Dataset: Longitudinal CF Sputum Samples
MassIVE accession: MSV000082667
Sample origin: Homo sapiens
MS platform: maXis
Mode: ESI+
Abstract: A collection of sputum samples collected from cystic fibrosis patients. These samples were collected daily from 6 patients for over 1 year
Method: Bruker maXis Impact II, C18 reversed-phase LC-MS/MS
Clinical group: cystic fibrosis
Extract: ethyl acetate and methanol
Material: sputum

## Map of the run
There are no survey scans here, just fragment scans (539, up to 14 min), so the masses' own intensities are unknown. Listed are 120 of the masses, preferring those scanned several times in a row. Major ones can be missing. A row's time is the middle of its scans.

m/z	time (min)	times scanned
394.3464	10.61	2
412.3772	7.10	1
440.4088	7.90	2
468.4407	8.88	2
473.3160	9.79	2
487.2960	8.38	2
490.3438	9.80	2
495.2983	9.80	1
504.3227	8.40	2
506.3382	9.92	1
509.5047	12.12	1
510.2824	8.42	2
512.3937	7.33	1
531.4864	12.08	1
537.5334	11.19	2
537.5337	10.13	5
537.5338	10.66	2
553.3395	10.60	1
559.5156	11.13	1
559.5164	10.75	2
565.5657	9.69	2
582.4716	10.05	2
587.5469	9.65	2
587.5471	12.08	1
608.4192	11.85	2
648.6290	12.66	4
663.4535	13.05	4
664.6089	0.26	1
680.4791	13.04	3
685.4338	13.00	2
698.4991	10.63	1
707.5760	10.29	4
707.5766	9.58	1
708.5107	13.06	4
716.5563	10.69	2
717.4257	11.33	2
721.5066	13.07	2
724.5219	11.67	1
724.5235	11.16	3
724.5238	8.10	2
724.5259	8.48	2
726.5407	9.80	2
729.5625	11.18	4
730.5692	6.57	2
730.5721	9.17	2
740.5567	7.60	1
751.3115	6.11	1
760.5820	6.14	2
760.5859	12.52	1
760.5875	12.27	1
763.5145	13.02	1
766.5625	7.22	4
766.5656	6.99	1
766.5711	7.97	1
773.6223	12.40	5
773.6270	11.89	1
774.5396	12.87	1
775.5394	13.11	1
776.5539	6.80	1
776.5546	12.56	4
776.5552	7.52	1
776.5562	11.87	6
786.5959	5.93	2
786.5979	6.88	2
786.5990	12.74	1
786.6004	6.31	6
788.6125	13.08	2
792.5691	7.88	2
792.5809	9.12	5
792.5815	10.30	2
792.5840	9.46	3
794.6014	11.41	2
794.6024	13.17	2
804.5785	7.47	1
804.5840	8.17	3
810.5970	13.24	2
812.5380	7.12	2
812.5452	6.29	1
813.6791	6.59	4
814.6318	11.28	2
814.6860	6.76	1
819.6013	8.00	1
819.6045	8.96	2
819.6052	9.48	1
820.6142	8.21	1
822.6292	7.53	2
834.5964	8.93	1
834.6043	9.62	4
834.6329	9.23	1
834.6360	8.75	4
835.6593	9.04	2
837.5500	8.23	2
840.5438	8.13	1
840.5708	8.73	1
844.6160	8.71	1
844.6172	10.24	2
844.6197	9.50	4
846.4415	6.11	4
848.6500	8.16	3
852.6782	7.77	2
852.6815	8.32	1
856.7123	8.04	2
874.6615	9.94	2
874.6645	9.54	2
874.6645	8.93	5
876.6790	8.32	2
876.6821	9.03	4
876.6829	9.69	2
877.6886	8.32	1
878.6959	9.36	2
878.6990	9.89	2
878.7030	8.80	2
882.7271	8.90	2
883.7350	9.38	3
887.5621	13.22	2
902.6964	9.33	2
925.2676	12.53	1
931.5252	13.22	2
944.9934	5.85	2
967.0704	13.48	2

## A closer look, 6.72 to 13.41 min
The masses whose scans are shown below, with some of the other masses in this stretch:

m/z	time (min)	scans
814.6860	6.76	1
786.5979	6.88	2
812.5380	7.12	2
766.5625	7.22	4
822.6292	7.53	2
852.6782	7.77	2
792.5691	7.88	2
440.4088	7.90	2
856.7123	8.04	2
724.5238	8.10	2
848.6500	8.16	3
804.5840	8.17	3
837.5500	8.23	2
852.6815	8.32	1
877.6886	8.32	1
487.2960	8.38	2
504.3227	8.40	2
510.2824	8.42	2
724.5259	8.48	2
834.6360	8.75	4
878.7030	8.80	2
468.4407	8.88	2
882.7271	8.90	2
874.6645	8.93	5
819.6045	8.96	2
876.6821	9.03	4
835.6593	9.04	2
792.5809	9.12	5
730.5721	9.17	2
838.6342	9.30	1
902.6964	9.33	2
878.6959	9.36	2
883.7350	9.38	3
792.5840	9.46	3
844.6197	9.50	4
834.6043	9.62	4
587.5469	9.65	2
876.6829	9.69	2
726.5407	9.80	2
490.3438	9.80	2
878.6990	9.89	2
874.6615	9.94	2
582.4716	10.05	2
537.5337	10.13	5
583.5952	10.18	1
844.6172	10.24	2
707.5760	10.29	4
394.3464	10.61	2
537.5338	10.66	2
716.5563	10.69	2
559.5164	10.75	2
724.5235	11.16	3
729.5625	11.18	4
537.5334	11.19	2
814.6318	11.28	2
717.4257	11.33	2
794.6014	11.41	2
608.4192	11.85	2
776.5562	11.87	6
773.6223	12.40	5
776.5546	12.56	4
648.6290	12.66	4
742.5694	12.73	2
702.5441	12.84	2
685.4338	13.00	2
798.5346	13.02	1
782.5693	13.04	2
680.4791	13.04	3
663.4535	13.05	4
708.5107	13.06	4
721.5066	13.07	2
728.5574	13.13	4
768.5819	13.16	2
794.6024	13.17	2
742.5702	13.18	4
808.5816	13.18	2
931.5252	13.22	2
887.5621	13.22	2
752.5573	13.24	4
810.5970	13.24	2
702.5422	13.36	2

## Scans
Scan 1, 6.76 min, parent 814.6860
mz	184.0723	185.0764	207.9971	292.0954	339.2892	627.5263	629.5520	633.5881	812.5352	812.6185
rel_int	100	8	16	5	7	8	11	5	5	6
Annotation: Tentatively the lipid SM 42:2;O2 (C47H93N2O6P, [M+H]+). The selected precursor is its M+1 isotope peak. (p = 0.69)

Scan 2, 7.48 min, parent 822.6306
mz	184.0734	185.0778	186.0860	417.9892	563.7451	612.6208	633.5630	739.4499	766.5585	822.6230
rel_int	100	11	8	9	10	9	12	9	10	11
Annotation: Tentatively the lipid PC O-40:5 (C48H88NO7P, [M+H]+). This scan alone may not settle the call. (p = 0.69)

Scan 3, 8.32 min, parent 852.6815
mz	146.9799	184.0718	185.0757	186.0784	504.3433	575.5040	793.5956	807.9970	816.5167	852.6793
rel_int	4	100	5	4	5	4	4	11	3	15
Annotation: Ion formula probably C50H95NO7P+. (p = 0.57).
Peak formulas, by exact mass: 852.6793 = precursor | 575.5040 = C37H67O4+ | 504.3433 = C26H51NO6P+

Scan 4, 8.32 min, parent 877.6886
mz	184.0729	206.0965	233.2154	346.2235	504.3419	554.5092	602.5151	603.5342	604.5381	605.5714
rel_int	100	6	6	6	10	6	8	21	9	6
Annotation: Tentatively the lipid PC O-44:6 (C52H94NO7P, [M+H]+). The selected precursor is its M+1 isotope peak. (p = 0.65)

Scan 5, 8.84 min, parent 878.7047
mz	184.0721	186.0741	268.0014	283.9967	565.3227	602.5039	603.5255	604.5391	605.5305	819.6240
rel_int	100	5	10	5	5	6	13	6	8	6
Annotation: C52H97NO7P+; most likely C52H96NO7P as [M+H]+. No structure assigned. (p = 0.87). Class: Glycerophospholipids. This scan alone may not settle the call.
Peak formulas, by exact mass: 819.6240 = C49H88O7P+ (C3H9N lost) | 604.5391 = C35H75NO4P+

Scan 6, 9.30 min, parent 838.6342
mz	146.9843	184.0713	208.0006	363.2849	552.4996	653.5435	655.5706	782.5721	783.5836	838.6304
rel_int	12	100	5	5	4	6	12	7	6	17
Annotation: Tentatively the lipid PC 40:4 (C48H88NO8P, [M+H]+). (p = 0.57).
Peak formulas, by exact mass: 838.6304 = precursor | 783.5836 = C45H84O8P+ (C3H5N lost) | 782.5721 = C44H81NO8P+ (C4H8 lost) | 552.4996 = C34H66NO4+ | 146.9843 = C4H4O4P+

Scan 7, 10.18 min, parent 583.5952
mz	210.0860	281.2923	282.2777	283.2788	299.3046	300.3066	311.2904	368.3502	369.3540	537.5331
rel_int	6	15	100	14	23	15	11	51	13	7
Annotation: Ion formula probably C36H76N3O2+. The selected precursor is its M+1 isotope peak. (p = 0.69)

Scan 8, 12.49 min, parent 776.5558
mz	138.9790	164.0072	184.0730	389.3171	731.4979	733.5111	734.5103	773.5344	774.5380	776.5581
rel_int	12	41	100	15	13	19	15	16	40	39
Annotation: Ion formula probably C45H79NO7P+. (p = 0.74).
Peak formulas, by exact mass: 776.5581 = precursor | 734.5103 = C42H73NO7P+ (C3H6 lost) | 733.5111 = C43H74O7P+ (C2H5N lost) | 731.4979 = C43H72O7P+ (C2H7N lost) | 138.9790 = C2H4O5P+

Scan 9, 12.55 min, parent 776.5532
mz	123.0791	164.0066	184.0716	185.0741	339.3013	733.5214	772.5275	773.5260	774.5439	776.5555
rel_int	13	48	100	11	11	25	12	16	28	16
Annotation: Ion formula probably C45H79NO7P+. This scan alone may not settle the call. (p = 0.71).
Peak formulas, by exact mass: 776.5555 = precursor | 733.5214 = C43H74O7P+ (C2H5N lost) | 339.3013 = C25H39+ | 123.0791 = C8H11O+

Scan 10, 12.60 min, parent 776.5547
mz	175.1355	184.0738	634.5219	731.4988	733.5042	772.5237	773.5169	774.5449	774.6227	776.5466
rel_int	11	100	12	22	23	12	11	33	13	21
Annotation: Ion formula probably C45H79NO7P+. (p = 0.57).
Peak formulas, by exact mass: 731.4988 = C43H72O7P+ (C2H7N lost)

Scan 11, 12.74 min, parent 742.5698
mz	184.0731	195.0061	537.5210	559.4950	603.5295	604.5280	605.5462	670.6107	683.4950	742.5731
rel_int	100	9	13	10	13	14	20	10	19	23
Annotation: Ion formula probably C40H82NNaO7P+. Another ion of the same compound would help confirm this. (p = 0.76).
Peak formulas, by exact mass: 742.5731 = precursor | 683.4950 = C37H73NaO7P+ (C3H9N lost) | 537.5210 = C35H69O3+

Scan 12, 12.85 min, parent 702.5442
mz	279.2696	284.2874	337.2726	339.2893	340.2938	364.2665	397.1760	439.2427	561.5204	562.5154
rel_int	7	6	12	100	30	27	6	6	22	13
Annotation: Tentatively the lipid PE O-34:2 (C39H76NO7P, [M+H]+). (p = 0.50).
Peak formulas, by exact mass: 562.5154 = C36H68NO3+ | 561.5204 = C37H69O3+ | 339.2893 = C21H39O3+ | 337.2726 = C21H37O3+ | 279.2696 = C19H35O+

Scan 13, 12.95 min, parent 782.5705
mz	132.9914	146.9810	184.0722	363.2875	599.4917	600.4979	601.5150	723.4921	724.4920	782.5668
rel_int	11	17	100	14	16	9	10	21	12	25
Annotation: Likely the lipid PC 36:4 (C44H80NO8P, [M+H]+). (p = 0.74).
Peak formulas, by exact mass: 782.5668 = precursor | 724.4920 = C40H71NO8P+ (C4H10 lost) | 723.4921 = C41H72O8P+ (C3H9N lost) | 601.5150 = C39H69O4+ | 600.4979 = C38H66NO4+ | 363.2875 = C23H39O3+

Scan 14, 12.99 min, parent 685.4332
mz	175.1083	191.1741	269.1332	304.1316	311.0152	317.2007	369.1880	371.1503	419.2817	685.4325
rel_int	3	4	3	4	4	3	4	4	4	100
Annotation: Ion formula probably C42H63NaO4P+. This scan alone may not settle the call.

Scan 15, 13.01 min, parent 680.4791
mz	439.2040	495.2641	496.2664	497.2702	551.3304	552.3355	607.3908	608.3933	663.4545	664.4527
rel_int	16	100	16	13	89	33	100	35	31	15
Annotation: [M+NH4]+ of C42H63O4P; best candidate, uncertain: Tris(2,4-di-tert-butylphenyl)phosphate, CC(C)(C)c1ccc(OP(=O)(Oc2ccc(C(C)(C)C)cc2C(C)(C)C)Oc2ccc(C(C)(C)C)cc2C(C)(C)C)c(C(C)(C)C)c1. (p = 0.62). Class: Organic phosphoric acids and derivatives.
Possible structures for C42H63O4P [M+NH4]+ (probability): 62% Tris(2,4-di-tert-butylphenyl)phosphate, CC(C)(C)c1ccc(OP(=O)(Oc2ccc(C(C)(C)C)cc2C(C)(C)C)Oc2ccc(C(C)(C)C)cc2C(C)(C)C)c(C(C)(C)C)c1 | 38% none of these
Peak formulas, by exact mass: 664.4527 = C41H63NO4P+ (CH4 lost) | 663.4545 = C42H64O4P+ (NH3 lost) | 607.3908 = C38H56O4P+ (C4H11N lost) | 551.3304 = C34H48O4P+ | 495.2641 = C30H40O4P+ | 439.2040 = C26H32O4P+

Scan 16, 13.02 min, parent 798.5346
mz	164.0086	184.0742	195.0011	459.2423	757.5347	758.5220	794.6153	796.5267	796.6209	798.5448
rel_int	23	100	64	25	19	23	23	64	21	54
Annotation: Ion formula probably C45H78NNaO7P+. Another ion of the same compound would help confirm this. (p = 0.58).
Peak formulas, by exact mass: 798.5448 = precursor | 195.0011 = C3H9NaO6P+ | 164.0086 = C2H8NNaO4P+

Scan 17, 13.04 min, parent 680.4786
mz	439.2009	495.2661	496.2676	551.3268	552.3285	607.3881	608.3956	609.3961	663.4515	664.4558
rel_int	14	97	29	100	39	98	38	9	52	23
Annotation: [M+NH4]+ of C42H63O4P; probably Tris(2,4-di-tert-butylphenyl)phosphate, CC(C)(C)c1ccc(OP(=O)(Oc2ccc(C(C)(C)C)cc2C(C)(C)C)Oc2ccc(C(C)(C)C)cc2C(C)(C)C)c(C(C)(C)C)c1 or a near isomer. (p = 0.84). Class: Organic phosphoric acids and derivatives.
Possible structures for C42H63O4P [M+NH4]+ (probability): 45% Tris(2,4-di-tert-butylphenyl)phosphate, CC(C)(C)c1ccc(OP(=O)(Oc2ccc(C(C)(C)C)cc2C(C)(C)C)Oc2ccc(C(C)(C)C)cc2C(C)(C)C)c(C(C)(C)C)c1 | 55% none of these
Peak formulas, by exact mass: 663.4515 = C42H64O4P+ (NH3 lost) | 607.3881 = C38H56O4P+ (C4H11N lost) | 551.3268 = C34H48O4P+ | 495.2661 = C30H40O4P+ | 439.2009 = C26H32O4P+

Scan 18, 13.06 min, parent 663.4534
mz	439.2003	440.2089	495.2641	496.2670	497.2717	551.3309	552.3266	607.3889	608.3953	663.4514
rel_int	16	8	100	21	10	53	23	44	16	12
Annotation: Comes out with scan 17, and together they fit one molecule, C42H63O4P, as [M+NH4]+ there and [M+H]+ here. C42H63O4P, seen as [M+H]+. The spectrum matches Tris(2,4-di-tert-butylphenyl)phosphate, CC(C)(C)c1ccc(OP(=O)(Oc2ccc(C(C)(C)C)cc2C(C)(C)C)Oc2ccc(C(C)(C)C)cc2C(C)(C)C)c(C(C)(C)C)c1 (MSI level 2). Compound class: Organic acids and derivatives / Organic phosphoric acids and derivatives.
Peak formulas, by exact mass: 663.4514 = precursor | 607.3889 = C38H56O4P+ (C4H8 lost) | 551.3309 = C34H48O4P+ | 495.2641 = C30H40O4P+ | 439.2003 = C26H32O4P+

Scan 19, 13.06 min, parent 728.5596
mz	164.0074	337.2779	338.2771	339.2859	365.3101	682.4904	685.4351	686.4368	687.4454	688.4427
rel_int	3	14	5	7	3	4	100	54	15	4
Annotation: Ion formula probably C41H79NO7P+. Much of the strong signal is not assigned to this ion.

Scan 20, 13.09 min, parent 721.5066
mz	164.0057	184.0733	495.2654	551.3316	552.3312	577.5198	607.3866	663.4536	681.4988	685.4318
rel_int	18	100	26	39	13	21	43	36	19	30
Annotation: Ion formula probably C44H70N2O4P+. Another ion of the same compound would help confirm this. (p = 0.84).
Peak formulas, by exact mass: 681.4988 = C43H70O4P+ (CN2 lost) | 663.4536 = C42H64O4P+ (C2H6N2 lost) | 607.3866 = C38H56O4P+ | 551.3316 = C34H48O4P+ | 495.2654 = C30H40O4P+

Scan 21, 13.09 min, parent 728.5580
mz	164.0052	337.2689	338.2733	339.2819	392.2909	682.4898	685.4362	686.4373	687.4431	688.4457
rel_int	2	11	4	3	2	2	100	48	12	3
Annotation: Ion formula probably C41H79NO7P+. Much of the strong signal is not assigned to this ion.

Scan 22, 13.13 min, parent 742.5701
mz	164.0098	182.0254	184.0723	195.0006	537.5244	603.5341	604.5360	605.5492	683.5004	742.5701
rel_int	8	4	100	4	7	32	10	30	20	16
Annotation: Likely the lipid PC O-34:3 (C42H80NO7P, [M+H]+). This scan alone may not settle the call. (p = 0.72).
Peak formulas, by exact mass: 742.5701 = precursor | 683.5004 = C39H72O7P+ (C3H9N lost) | 605.5492 = C39H73O4+ | 603.5341 = C39H71O4+ | 537.5244 = C35H69O3+ | 164.0098 = C4H7NO4P+

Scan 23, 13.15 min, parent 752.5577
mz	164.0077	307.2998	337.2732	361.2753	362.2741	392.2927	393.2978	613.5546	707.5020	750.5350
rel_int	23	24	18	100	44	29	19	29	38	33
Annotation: Ion formula probably C43H79NO7P+. (p = 0.89). Class: Glycerophospholipids.
Peak formulas, by exact mass: 707.5020 = C41H72O7P+ (C2H7N lost) | 613.5546 = C41H73O3+ | 393.2978 = C24H41O4+ | 337.2732 = C21H37O3+ | 307.2998 = C21H39O+

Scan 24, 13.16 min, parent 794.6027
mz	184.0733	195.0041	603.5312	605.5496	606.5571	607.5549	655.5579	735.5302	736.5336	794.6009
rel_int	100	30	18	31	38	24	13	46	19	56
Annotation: Tentatively the lipid PC O-38:5 (C46H84NO7P, [M+H]+). (p = 0.57).
Peak formulas, by exact mass: 794.6009 = precursor | 735.5302 = C43H76O7P+ (C3H9N lost) | 605.5496 = C39H73O4+ | 603.5312 = C39H71O4+ | 195.0041 = C5H8O6P+

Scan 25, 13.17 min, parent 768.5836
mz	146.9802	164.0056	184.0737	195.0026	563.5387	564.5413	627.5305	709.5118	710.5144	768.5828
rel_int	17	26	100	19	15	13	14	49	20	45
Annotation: Ion formula probably C44H83NO7P+. This scan alone may not settle the call. (p = 0.81).
Peak formulas, by exact mass: 768.5828 = precursor | 709.5118 = C41H74O7P+ (C3H9N lost) | 563.5387 = C37H71O3+

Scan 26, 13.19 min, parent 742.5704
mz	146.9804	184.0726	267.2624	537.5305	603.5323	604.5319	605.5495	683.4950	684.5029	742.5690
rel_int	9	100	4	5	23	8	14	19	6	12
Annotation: Likely the lipid PC O-34:3 (C42H80NO7P, [M+H]+). (p = 0.75).
Peak formulas, by exact mass: 742.5690 = precursor | 683.4950 = C39H72O7P+ (C3H9N lost) | 605.5495 = C39H73O4+ | 603.5323 = C39H71O4+

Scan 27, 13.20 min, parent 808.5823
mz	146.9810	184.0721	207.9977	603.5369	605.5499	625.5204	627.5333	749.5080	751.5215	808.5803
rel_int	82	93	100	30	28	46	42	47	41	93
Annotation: Ion formula probably C44H84NNaO8P+. (p = 0.66). Class: Glycerophospholipids.
Peak formulas, by exact mass: 808.5803 = precursor | 751.5215 = C41H77NaO8P+ (C3H7N lost) | 749.5080 = C41H75NaO8P+ (C3H9N lost) | 603.5369 = C39H71O4+ | 207.9977 = C3H8NNaO6P+ | 146.9810 = C2H5NaO4P+

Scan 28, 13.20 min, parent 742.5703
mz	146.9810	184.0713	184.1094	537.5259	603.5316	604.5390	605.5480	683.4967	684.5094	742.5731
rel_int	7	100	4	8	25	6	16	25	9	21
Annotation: Likely the lipid PC O-34:3 (C42H80NO7P, [M+H]+). This scan alone may not settle the call. (p = 0.72).
Peak formulas, by exact mass: 742.5731 = precursor | 683.4967 = C39H72O7P+ (C3H9N lost) | 605.5480 = C39H73O4+ | 604.5390 = C35H75NO4P+ | 603.5316 = C39H71O4+

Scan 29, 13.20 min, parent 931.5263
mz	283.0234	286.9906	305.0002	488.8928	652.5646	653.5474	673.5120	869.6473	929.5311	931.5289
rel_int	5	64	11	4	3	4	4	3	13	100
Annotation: Tentatively the lipid PI 40:7 (C49H81O13P, [M+Na]+). (p = 0.60)

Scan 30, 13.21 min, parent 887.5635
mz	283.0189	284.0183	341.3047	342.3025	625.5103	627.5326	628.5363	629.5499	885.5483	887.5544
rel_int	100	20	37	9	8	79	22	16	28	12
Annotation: Tentatively the lipid PI 36:1 (C45H85O13P, [M+Na]+). This scan alone may not settle the call. (p = 0.67).
Peak formulas, by exact mass: 341.3047 = C21H41O3+

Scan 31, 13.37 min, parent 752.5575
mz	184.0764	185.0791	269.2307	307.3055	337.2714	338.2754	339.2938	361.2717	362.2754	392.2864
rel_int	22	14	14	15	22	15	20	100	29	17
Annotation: Ion formula probably C43H79NO7P+. (p = 0.81). Class: Glycerophospholipids.
Peak formulas, by exact mass: 361.2717 = C23H37O3+ | 337.2714 = C21H37O3+ | 185.0791 = C9H13O4+

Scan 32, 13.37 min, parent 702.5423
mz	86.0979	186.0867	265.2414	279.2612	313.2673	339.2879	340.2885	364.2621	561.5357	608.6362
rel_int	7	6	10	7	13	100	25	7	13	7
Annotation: C39H77NO7P+; most likely C39H73O7P as [M+NH4]+. No structure assigned. (p = 0.71). Class: Glycerophospholipids.
Peak formulas, by exact mass: 561.5357 = C34H74O3P+ | 339.2879 = C21H39O3+

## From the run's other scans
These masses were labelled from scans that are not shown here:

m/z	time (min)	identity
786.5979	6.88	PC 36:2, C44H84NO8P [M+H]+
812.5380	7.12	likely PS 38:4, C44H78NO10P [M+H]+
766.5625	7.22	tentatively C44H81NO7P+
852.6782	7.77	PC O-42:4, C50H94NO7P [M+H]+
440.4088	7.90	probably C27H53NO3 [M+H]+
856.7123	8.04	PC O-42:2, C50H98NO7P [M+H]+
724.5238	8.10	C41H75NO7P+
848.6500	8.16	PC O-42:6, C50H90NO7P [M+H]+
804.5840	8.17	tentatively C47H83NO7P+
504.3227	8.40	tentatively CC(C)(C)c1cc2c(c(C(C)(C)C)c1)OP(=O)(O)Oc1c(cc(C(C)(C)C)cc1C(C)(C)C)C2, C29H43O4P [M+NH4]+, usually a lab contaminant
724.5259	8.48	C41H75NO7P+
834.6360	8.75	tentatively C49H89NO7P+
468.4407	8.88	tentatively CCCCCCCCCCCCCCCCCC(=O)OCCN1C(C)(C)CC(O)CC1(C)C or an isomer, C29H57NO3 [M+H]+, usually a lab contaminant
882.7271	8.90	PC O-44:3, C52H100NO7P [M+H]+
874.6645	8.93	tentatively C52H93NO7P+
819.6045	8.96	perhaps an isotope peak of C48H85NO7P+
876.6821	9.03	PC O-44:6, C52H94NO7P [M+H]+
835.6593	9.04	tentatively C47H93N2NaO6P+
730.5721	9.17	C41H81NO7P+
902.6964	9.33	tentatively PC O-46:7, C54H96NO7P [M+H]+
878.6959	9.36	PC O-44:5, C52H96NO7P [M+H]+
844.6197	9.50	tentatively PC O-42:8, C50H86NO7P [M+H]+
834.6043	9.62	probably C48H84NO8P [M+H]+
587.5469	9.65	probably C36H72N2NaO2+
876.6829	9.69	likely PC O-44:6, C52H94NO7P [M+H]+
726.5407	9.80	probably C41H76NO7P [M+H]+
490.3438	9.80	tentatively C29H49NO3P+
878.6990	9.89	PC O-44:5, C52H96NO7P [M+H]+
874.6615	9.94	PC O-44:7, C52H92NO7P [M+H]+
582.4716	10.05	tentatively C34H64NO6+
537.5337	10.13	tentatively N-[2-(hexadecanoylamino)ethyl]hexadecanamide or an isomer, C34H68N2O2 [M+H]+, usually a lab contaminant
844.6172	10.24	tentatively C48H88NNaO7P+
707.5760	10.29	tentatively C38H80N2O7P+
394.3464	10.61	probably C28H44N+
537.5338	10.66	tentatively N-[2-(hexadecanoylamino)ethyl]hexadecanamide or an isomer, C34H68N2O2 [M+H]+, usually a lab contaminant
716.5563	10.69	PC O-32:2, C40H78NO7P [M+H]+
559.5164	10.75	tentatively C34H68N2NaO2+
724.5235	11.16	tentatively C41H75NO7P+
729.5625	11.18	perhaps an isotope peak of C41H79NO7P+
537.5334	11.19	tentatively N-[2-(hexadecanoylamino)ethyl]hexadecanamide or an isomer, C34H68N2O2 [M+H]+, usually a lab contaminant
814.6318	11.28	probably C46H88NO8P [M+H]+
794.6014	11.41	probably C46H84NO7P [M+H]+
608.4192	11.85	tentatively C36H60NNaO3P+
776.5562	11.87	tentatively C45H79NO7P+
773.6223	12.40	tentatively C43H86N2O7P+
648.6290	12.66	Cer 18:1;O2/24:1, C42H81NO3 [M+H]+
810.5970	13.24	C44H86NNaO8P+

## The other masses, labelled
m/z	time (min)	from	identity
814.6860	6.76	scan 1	perhaps an isotope peak of C47H94N2O6P+
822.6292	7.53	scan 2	tentatively PC O-40:5, C48H88NO7P [M+H]+
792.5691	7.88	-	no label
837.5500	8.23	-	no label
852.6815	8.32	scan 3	tentatively C50H95NO7P+
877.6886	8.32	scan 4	perhaps an isotope peak of C52H95NO7P+
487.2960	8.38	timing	probably [M+H]+ of the molecule that gives 504.3227 (C29H43O4P), usually a lab contaminant
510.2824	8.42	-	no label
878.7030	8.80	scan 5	probably C52H96NO7P [M+H]+
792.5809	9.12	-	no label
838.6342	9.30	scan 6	tentatively PC 40:4, C48H88NO8P [M+H]+
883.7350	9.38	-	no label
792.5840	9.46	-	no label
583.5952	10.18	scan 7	perhaps an isotope peak of C36H76N3O2+
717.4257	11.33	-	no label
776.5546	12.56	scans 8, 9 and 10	tentatively C45H79NO7P+
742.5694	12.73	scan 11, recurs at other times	tentatively C40H82NNaO7P+ (perhaps background, or a peak's tail)
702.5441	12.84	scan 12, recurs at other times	tentatively PE O-34:2, C39H76NO7P [M+H]+ (perhaps background, or a peak's tail)
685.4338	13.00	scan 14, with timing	probably [M+Na]+ of the molecule that gives 663.4535 (putatively Tris(2,4-di-tert-butylphenyl)phosphate), usually a lab contaminant
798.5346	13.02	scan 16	tentatively C45H78NNaO7P+
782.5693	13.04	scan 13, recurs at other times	likely PC 36:4, C44H80NO8P [M+H]+ (perhaps background, or a peak's tail)
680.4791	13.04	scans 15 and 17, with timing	probably [M+NH4]+ of the molecule that gives 663.4535 (putatively Tris(2,4-di-tert-butylphenyl)phosphate), usually a lab contaminant
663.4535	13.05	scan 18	putatively Tris(2,4-di-tert-butylphenyl)phosphate, C42H63O4P [M+H]+, usually a lab contaminant
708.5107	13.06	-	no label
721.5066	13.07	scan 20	tentatively C44H70N2O4P+
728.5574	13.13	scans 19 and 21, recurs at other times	tentatively C41H79NO7P+ (the spectrum may be mixed) (perhaps background, or a peak's tail)
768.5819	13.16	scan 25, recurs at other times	tentatively C44H83NO7P+ (perhaps background, or a peak's tail)
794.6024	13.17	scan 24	tentatively PC O-38:5, C46H84NO7P [M+H]+
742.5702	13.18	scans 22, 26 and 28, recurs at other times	likely PC O-34:3, C42H80NO7P [M+H]+ (perhaps background, or a peak's tail)
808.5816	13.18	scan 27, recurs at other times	tentatively C44H84NNaO8P+ (perhaps background, or a peak's tail)
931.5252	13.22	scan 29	tentatively PI 40:7, C49H81O13P [M+Na]+
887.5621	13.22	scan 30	tentatively PI 36:1, C45H85O13P [M+Na]+
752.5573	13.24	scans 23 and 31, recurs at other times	tentatively C43H79NO7P+ (perhaps background, or a peak's tail)
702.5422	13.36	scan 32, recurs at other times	probably C39H73O7P [M+NH4]+ (perhaps background, or a peak's tail)

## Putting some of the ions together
- At 8.40 min, 2 masses probably come from one molecule, tentatively CC(C)(C)c1cc2c(c(C(C)(C)C)c1)OP(=O)(O)Oc1c(cc(C(C)(C)C)cc1C(C)(C)C)C2 (C29H43O4P), usually a lab contaminant: 504.3227 [M+NH4]+ and 487.2960 [M+H]+.
- At 13.05 min, 3 masses probably come from one molecule, putatively Tris(2,4-di-tert-butylphenyl)phosphate (C42H63O4P), usually a lab contaminant: 663.4535 [M+H]+, 685.4338 [M+Na]+ and 680.4791 [M+NH4]+.